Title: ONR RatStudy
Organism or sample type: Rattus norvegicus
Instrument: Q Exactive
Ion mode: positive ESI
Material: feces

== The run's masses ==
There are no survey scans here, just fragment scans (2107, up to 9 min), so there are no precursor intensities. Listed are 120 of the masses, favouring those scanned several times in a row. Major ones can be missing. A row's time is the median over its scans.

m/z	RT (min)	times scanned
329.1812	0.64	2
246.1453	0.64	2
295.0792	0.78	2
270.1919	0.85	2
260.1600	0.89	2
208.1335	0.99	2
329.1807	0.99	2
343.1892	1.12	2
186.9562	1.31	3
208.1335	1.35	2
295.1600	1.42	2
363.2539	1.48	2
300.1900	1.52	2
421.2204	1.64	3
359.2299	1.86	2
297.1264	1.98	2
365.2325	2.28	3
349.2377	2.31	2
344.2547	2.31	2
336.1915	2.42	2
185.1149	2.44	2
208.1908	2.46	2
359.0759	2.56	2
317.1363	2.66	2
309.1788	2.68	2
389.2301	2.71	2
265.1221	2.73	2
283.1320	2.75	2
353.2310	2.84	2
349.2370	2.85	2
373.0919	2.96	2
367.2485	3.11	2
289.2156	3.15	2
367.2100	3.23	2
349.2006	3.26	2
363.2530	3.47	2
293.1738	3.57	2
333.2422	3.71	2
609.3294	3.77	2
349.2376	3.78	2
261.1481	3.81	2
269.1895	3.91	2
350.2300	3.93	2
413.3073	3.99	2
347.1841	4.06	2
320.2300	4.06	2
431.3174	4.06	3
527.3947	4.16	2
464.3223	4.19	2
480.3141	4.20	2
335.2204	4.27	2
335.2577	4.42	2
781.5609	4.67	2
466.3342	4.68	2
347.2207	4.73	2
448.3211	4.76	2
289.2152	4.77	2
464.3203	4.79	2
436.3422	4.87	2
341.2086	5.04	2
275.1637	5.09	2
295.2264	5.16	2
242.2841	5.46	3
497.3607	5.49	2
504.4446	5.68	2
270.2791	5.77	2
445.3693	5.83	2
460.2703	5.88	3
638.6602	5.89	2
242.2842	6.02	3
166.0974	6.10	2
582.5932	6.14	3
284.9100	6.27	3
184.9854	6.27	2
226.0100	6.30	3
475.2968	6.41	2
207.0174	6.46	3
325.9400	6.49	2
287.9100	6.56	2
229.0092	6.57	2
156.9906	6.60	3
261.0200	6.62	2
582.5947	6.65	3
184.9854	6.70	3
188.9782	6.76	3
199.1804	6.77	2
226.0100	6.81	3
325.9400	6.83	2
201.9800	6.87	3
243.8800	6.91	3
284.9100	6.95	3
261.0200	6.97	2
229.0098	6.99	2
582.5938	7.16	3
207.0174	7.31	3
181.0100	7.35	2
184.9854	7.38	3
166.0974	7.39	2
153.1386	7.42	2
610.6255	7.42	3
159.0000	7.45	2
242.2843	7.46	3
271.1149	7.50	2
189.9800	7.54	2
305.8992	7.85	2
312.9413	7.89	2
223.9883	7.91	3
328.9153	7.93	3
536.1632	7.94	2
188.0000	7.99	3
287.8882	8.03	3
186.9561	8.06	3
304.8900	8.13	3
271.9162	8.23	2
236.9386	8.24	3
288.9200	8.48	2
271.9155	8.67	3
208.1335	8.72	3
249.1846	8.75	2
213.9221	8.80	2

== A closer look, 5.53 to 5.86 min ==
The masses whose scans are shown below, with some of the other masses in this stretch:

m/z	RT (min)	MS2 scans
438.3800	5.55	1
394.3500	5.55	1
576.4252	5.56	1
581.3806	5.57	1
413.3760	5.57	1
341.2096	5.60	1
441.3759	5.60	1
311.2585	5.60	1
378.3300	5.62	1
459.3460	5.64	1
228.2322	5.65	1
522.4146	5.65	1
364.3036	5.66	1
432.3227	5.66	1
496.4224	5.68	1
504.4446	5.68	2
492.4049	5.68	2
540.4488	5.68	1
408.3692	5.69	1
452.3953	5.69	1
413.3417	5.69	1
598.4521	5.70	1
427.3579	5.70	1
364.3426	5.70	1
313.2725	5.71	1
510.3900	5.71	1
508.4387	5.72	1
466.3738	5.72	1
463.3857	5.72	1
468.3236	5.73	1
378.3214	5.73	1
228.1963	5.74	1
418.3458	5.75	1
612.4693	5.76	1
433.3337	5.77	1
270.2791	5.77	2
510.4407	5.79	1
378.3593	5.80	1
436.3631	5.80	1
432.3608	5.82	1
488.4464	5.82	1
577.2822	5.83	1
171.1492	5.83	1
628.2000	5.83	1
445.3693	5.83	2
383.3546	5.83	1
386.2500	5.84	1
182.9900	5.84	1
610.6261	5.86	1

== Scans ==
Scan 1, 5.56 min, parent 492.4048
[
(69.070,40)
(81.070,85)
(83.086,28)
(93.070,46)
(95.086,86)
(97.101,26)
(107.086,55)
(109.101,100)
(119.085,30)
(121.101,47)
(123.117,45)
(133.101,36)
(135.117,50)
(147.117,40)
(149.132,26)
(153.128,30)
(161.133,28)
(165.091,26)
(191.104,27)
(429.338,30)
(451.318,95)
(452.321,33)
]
Ion C30H54NO4+, likely [M+NH4]+ of C30H50O4; structure open. Confidence 0.93.
Assigned peaks: 429.338 C28H45O3+; 165.091 C10H13O2+; 161.133 C12H17+; 153.128 C10H17O+; 149.132 C11H17+; 147.117 C11H15+; 135.117 C10H15+; 133.101 C10H13+; 123.117 C9H15+; 121.101 C9H13+; 119.085 C9H11+; 109.101 C8H13+; 107.086 C8H11+; 97.101 C7H13+; 95.086 C7H11+; 93.070 C7H9+; 83.086 C6H11+; 81.070 C6H9+; 69.070 C5H9+

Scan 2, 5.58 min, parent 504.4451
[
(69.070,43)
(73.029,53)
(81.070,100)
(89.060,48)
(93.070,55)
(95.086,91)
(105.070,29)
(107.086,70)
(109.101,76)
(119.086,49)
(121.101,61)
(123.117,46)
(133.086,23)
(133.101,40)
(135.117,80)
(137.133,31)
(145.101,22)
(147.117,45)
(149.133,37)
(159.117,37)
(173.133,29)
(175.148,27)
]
Ion C32H58NO3+, likely [M+NH4]+ of C32H54O3; structure open. Confidence 0.79.
Assigned peaks: 175.148 C13H19+; 173.133 C13H17+; 159.117 C12H15+; 149.133 C11H17+; 147.117 C11H15+; 145.101 C11H13+; 137.133 C10H17+; 135.117 C10H15+; 133.101 C10H13+; 123.117 C9H15+; 121.101 C9H13+; 119.086 C9H11+; 109.101 C8H13+; 107.086 C8H11+; 105.070 C8H9+; 95.086 C7H11+; 93.070 C7H9+; 81.070 C6H9+; 73.029 C3H5O2+; 69.070 C5H9+

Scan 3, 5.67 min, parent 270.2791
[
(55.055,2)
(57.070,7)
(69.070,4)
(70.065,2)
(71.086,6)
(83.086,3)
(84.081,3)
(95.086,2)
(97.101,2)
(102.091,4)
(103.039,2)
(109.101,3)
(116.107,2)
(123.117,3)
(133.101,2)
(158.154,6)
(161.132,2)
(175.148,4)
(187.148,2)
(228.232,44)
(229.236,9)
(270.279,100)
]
Ion C17H36NO+, likely [M+H]+ of C17H35NO; structure open. Confidence 0.95.
Assigned peaks: 270.279 precursor; 228.232 C14H30NO+ loss of C3H6; 158.154 C9H20NO+; 123.117 C9H15+; 109.101 C8H13+; 102.091 C5H12NO+; 97.101 C7H13+; 95.086 C7H11+; 84.081 C5H10N+; 83.086 C6H11+; 71.086 C5H11+; 70.065 C4H8N+; 69.070 C5H9+; 57.070 C4H9+

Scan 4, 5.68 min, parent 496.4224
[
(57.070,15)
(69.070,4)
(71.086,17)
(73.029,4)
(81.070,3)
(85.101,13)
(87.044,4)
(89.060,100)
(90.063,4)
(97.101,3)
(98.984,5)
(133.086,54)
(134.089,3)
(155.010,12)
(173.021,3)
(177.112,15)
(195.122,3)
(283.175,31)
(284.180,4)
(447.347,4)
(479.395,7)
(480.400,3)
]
[M+NH4]+ of C26H54O7; a weak lead is 3,6,9,12,15,18-Hexaoxadotriacontan-1-ol, CCCCCCCCCCCCCCOCCOCCOCCOCCOCCOCCO or something close to it. Confidence 0.57.
Assigned peaks: 479.395 C26H55O7+ loss of NH3; 283.175 C12H27O7+; 85.101 C6H13+; 71.086 C5H11+; 69.070 C5H9+; 57.070 C4H9+

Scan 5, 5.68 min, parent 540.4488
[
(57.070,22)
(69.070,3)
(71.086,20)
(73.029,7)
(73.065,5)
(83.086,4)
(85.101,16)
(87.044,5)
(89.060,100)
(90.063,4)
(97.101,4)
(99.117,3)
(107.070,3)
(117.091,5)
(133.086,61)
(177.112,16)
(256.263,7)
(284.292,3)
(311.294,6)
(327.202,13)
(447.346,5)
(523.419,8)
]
Ion C28H62NO8+, likely [M+NH4]+ of C28H58O8; structure open. Confidence 0.97.
Candidates for C28H58O8 [M+NH4]+, with the chance of each: CCCCCCCCCCCCCCOCCOCCOCCOCCOCCOCCOCCO: 48%; not listed: 52%
Assigned peaks: 523.419 C28H59O8+ loss of NH3; 327.202 C14H31O8+; 256.263 C16H34NO+; 117.091 C6H13O2+; 87.044 C4H7O2+; 85.101 C6H13+; 83.086 C6H11+; 73.065 C4H9O+; 73.029 C3H5O2+; 71.086 C5H11+; 57.070 C4H9+

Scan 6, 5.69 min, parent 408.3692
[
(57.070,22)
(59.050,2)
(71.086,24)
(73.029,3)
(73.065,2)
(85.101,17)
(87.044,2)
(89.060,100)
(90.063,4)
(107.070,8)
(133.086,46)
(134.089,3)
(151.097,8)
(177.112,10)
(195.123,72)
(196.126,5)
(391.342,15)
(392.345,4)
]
[M+NH4]+ of C22H46O5; a weak lead is 2-[2-[2-(2-tetradecoxyethoxy)ethoxy]ethoxy]ethanol, CCCCCCCCCCCCCCOCCOCCOCCOCCO or something close to it. Confidence 0.62.
Assigned peaks: 391.342 C22H47O5+ loss of NH3; 195.123 C8H19O5+; 151.097 C6H15O4+; 107.070 C4H11O3+; 85.101 C6H13+; 71.086 C5H11+; 57.070 C4H9+

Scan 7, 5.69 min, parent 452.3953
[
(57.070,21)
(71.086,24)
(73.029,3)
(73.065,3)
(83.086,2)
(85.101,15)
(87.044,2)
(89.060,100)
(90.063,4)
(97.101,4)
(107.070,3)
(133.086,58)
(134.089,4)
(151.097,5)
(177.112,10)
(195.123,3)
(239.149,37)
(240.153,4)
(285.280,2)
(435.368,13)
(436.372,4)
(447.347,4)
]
[M+NH4]+ of C24H50O6; a weak lead is CCCCCCCCCCCCCCOCCOCCOCCOCCOCCO or something close to it. Confidence 0.55. Class: Organooxygen compounds.
Assigned peaks: 435.368 C24H51O6+ loss of NH3; 239.149 C10H23O6+; 151.097 C6H15O4+; 85.101 C6H13+; 71.086 C5H11+; 57.070 C4H9+

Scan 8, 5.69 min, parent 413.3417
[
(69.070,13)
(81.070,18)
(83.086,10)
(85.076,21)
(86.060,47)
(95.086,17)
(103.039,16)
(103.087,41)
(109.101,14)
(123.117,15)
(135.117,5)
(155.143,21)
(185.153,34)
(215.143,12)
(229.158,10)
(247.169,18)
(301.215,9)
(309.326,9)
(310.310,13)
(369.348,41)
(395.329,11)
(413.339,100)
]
Tentative composition C28H45O2+. Confidence 0.70.
Assigned peaks: 413.339 precursor; 395.329 C28H43O+ loss of H2O; 301.215 C20H29O2+; 247.169 C16H23O2+; 229.158 C16H21O+; 215.143 C15H19O+; 185.153 C11H21O2+; 155.143 C10H19O+; 135.117 C10H15+; 123.117 C9H15+; 109.101 C8H13+; 95.086 C7H11+; 83.086 C6H11+; 81.070 C6H9+; 69.070 C5H9+

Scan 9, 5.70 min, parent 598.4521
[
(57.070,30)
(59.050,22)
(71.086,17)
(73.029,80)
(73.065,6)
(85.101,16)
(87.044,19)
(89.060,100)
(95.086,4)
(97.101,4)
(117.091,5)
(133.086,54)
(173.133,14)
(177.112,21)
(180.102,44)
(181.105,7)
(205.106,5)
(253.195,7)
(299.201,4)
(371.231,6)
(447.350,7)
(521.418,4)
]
Composition C30H64NO10+; not identified further. A better scan would help confirm this. Confidence 0.97.
Assigned peaks: 253.195 C19H25+; 205.106 C9H17O5+; 180.102 C10H14NO2+; 177.112 C8H17O4+; 173.133 C13H17+; 133.086 C6H13O3+; 117.091 C6H13O2+; 97.101 C7H13+; 95.086 C7H11+; 89.060 C4H9O2+; 87.044 C4H7O2+; 85.101 C6H13+; 73.065 C4H9O+; 73.029 C3H5O2+; 71.086 C5H11+; 59.050 C3H7O+; 57.070 C4H9+

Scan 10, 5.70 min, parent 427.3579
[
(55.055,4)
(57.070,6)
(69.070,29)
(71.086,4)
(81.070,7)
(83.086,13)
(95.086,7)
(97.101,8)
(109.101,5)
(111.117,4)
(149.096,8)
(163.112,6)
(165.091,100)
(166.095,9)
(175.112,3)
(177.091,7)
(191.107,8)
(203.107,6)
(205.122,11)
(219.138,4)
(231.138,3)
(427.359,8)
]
Ion C29H47O2+, likely [M+H]+ of C29H46O2; structure open. Confidence 0.84. Class: Prenol lipids.
Candidates for C29H46O2 [M+H]+, with the chance of each: CC(C)=CCCC(C)=CCCC(C)CCCC1(C)CCc2c(C)c(O)c(C)c(C)c2O1: 49%; not listed: 51%
Assigned peaks: 427.359 precursor; 205.122 C13H17O2+; 203.107 C13H15O2+; 191.107 C12H15O2+; 177.091 C11H13O2+; 165.091 C10H13O2+; 163.112 C11H15O+; 149.096 C10H13O+; 111.117 C8H15+; 109.101 C8H13+; 97.101 C7H13+; 95.086 C7H11+; 83.086 C6H11+; 81.070 C6H9+; 69.070 C5H9+; 57.070 C4H9+; 55.055 C4H7+

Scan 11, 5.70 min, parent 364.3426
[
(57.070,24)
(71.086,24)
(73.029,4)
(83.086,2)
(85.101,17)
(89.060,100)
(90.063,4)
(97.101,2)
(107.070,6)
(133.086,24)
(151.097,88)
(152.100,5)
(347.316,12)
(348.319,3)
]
[M+NH4]+ of C20H42O4; probably 2-[2-(2-tetradecoxyethoxy)ethoxy]ethanol, CCCCCCCCCCCCCCOCCOCCOCCO or a near isomer. Confidence 0.71. Class: Organooxygen compounds.
Assigned peaks: 347.316 C20H43O4+ loss of NH3; 151.097 C6H15O4+; 107.070 C4H11O3+; 85.101 C6H13+; 73.029 C3H5O2+; 71.086 C5H11+; 57.070 C4H9+

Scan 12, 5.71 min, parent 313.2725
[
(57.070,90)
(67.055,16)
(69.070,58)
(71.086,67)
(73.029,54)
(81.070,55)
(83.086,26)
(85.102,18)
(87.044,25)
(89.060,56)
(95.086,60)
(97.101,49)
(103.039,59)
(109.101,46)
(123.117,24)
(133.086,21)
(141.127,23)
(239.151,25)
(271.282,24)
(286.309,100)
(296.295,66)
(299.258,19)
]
Composition C19H37O3+; not identified further. May be an in-source fragment. Confidence 0.97.
Assigned peaks: 299.258 C18H35O3+ loss of CH2; 141.127 C9H17O+; 123.117 C9H15+; 109.101 C8H13+; 103.039 C4H7O3+; 97.101 C7H13+; 95.086 C7H11+; 87.044 C4H7O2+; 85.102 C6H13+; 83.086 C6H11+; 81.070 C6H9+; 73.029 C3H5O2+; 71.086 C5H11+; 69.070 C5H9+; 67.055 C5H7+; 57.070 C4H9+

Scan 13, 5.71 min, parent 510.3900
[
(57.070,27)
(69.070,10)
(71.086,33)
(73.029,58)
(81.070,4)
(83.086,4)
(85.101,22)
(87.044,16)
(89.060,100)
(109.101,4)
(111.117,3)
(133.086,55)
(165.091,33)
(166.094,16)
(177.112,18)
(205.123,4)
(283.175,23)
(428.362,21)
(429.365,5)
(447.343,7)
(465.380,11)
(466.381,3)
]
Low-mass fragments fit 89.060 C4H9O2+, 87.044 C4H7O2+, 85.101 C6H13+, 73.029 C3H5O2+, 71.086 C5H11+, 69.070 C5H9+, 57.070 C4H9+.

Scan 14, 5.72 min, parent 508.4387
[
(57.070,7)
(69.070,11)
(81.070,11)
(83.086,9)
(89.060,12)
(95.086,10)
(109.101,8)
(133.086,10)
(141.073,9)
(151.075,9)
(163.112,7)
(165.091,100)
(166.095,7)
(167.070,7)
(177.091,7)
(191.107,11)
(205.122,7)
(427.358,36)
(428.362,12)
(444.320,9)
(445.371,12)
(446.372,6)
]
Ion C31H58NO4+, likely [M+NH4]+ of C31H54O4; structure open. Confidence 0.84.
Assigned peaks: 445.371 C29H49O3+; 427.358 C29H47O2+; 205.122 C13H17O2+; 191.107 C12H15O2+; 177.091 C11H13O2+; 167.070 C9H11O3+; 165.091 C10H13O2+; 163.112 C11H15O+; 151.075 C9H11O2+; 109.101 C8H13+; 95.086 C7H11+; 83.086 C6H11+; 81.070 C6H9+; 69.070 C5H9+; 57.070 C4H9+

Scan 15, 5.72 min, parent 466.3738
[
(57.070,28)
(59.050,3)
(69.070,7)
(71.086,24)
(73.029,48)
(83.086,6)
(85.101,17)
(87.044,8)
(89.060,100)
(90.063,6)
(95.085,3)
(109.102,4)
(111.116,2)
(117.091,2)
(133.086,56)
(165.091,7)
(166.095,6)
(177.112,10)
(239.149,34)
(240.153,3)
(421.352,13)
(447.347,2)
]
Ion C24H52NO7+, likely [M+NH4]+ of C24H48O7; structure open. A better scan would help confirm this. Confidence 0.78.
Candidates for C24H48O7 [M+NH4]+, with the chance of each: CCCCCCCCCCCCCC(=O)OCCOCCOCCOCCOCCO: 5%; CCCCCCCCCCCCCOCCOCCOCCOCCOCCOC=O (in silico): 5%; CCCCCCCCCCCCOCCOCCOCCOCCOCCOC(C)=O: 3%; not listed: 87%
Assigned peaks: 421.352 C23H49O6+ loss of CH3NO; 239.149 C10H23O6+; 165.091 C10H13O2+; 87.044 C4H7O2+; 85.101 C6H13+; 83.086 C6H11+; 73.029 C3H5O2+; 71.086 C5H11+; 69.070 C5H9+; 57.070 C4H9+

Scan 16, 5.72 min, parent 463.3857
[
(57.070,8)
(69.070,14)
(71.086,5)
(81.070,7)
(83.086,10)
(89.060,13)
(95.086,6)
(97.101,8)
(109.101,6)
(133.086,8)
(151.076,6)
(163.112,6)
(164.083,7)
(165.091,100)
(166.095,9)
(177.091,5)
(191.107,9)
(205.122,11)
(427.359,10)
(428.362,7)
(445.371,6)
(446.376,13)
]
Low-mass fragments fit 109.101 C8H13+, 97.101 C7H13+, 95.086 C7H11+, 89.060 C4H9O2+, 83.086 C6H11+, 81.070 C6H9+, 71.086 C5H11+, 69.070 C5H9+, 57.070 C4H9+.

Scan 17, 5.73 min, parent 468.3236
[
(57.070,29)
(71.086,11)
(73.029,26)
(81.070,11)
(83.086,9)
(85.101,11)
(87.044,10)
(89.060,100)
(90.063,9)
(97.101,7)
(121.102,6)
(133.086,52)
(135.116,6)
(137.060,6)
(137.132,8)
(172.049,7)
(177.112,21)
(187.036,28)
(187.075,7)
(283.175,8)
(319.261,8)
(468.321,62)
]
Low-mass fragments fit 137.132 C10H17+, 135.116 C10H15+, 121.102 C9H13+, 97.101 C7H13+, 89.060 C4H9O2+, 87.044 C4H7O2+, 85.101 C6H13+, 83.086 C6H11+, 81.070 C6H9+, 73.029 C3H5O2+, 71.086 C5H11+, 57.070 C4H9+.

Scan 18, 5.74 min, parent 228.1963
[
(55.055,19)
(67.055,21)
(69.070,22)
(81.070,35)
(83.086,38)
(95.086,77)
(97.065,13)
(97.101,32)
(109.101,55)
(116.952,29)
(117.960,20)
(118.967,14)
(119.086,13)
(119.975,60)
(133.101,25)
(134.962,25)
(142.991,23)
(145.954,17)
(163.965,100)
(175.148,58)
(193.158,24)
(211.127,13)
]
Composition C13H26NO2+; not identified further. Confidence 0.99.
Assigned peaks: 193.158 C13H21O+ loss of H2O + NH3; 175.148 C13H19+ loss of 2 H2O + NH3; 133.101 C10H13+; 119.086 C9H11+; 109.101 C8H13+; 97.101 C7H13+; 97.065 C6H9O+; 95.086 C7H11+; 83.086 C6H11+; 81.070 C6H9+; 69.070 C5H9+; 67.055 C5H7+; 55.055 C4H7+

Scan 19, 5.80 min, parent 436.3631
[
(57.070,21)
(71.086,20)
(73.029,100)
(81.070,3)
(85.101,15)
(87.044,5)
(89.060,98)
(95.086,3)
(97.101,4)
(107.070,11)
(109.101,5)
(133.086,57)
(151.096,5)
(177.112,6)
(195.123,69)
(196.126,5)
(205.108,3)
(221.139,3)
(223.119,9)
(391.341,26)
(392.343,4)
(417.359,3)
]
Ion C23H50NO6+, likely [M+NH4]+ of C23H46O6; structure open. Confidence 0.90.
Candidates for C23H46O6 [M+NH4]+, with the chance of each: CCCCCCCCCCCCCCOCCOCCOCCOCCOC=O (in silico): 21%; not listed: 79%
Assigned peaks: 391.341 C22H47O5+ loss of CH3NO; 223.119 C9H19O6+; 195.123 C8H19O5+; 151.096 C6H15O4+; 109.101 C8H13+; 107.070 C4H11O3+; 87.044 C4H7O2+; 85.101 C6H13+; 73.029 C3H5O2+; 71.086 C5H11+; 57.070 C4H9+

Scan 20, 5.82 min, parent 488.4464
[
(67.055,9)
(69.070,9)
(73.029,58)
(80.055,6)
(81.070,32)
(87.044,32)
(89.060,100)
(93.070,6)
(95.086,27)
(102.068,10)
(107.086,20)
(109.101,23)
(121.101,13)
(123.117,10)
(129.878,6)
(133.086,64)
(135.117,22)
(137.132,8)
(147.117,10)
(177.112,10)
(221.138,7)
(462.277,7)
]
Ion C32H58NO2+, likely [M+NH4]+ of C32H54O2; structure open. Confidence 0.95.
Assigned peaks: 147.117 C11H15+; 137.132 C10H17+; 135.117 C10H15+; 123.117 C9H15+; 121.101 C9H13+; 109.101 C8H13+; 107.086 C8H11+; 95.086 C7H11+; 93.070 C7H9+; 87.044 C4H7O2+; 81.070 C6H9+; 73.029 C3H5O2+; 69.070 C5H9+; 67.055 C5H7+

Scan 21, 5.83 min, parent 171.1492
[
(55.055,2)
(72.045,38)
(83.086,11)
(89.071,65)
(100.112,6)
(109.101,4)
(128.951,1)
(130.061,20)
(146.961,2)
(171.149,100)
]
Ion C9H19N2O+, likely [M+H]+ of C9H18N2O; structure open. Confidence 0.92.
Assigned peaks: 171.149 precursor; 109.101 C8H13+ loss of CH6N2O; 100.112 C6H14N+ loss of C3H5NO; 89.071 C3H9N2O+ loss of C6H10; 83.086 C6H11+ loss of C3H8N2O; 72.045 C3H6NO+ loss of C6H13N

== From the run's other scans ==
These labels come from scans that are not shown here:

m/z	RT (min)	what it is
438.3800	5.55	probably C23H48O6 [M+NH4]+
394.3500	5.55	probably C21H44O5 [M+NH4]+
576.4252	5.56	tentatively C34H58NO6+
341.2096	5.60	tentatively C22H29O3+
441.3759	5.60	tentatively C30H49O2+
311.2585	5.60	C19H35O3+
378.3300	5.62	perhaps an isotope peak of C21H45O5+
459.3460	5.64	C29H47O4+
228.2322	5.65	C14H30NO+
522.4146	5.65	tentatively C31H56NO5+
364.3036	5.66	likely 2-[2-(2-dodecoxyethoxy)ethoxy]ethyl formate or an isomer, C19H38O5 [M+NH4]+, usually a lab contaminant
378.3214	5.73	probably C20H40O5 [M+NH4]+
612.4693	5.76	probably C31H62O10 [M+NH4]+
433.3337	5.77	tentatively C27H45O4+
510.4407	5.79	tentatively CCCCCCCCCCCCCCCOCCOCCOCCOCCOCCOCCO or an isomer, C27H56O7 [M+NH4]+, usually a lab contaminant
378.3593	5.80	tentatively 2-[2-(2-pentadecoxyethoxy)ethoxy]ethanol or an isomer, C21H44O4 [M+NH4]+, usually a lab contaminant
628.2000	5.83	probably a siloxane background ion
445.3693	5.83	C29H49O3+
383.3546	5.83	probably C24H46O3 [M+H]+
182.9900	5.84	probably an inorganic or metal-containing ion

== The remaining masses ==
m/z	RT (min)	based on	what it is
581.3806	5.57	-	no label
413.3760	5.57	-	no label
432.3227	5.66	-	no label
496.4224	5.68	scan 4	tentatively 3,6,9,12,15,18-Hexaoxadotriacontan-1-ol or an isomer, C26H54O7 [M+NH4]+, usually a lab contaminant
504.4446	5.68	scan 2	probably C32H54O3 [M+NH4]+
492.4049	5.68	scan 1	probably C30H50O4 [M+NH4]+
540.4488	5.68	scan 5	probably C28H58O8 [M+NH4]+, in a PEG-type series, so probably a contaminant
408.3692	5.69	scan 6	tentatively 2-[2-[2-(2-tetradecoxyethoxy)ethoxy]ethoxy]ethanol or an isomer, C22H46O5 [M+NH4]+, usually a lab contaminant
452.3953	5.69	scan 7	tentatively CCCCCCCCCCCCCCOCCOCCOCCOCCOCCO or an isomer, C24H50O6 [M+NH4]+, usually a lab contaminant
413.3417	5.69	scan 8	tentatively C28H45O2+
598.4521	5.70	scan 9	probably C30H64NO10+
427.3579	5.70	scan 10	probably C29H46O2 [M+H]+
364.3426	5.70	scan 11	likely 2-[2-(2-tetradecoxyethoxy)ethoxy]ethanol or an isomer, C20H42O4 [M+NH4]+, usually a lab contaminant
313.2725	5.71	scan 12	C19H37O3+
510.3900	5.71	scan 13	no label
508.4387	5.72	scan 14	probably C31H54O4 [M+NH4]+
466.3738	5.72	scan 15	probably C24H48O7 [M+NH4]+
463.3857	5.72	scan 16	no label
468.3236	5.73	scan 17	no label
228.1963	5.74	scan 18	C13H26NO2+
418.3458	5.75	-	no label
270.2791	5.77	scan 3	probably C17H35NO [M+H]+
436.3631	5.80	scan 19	probably C23H46O6 [M+NH4]+
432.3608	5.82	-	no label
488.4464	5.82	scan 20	probably C32H54O2 [M+NH4]+
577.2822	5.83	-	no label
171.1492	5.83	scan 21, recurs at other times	probably C9H18N2O [M+H]+ (perhaps background, or a peak's tail)
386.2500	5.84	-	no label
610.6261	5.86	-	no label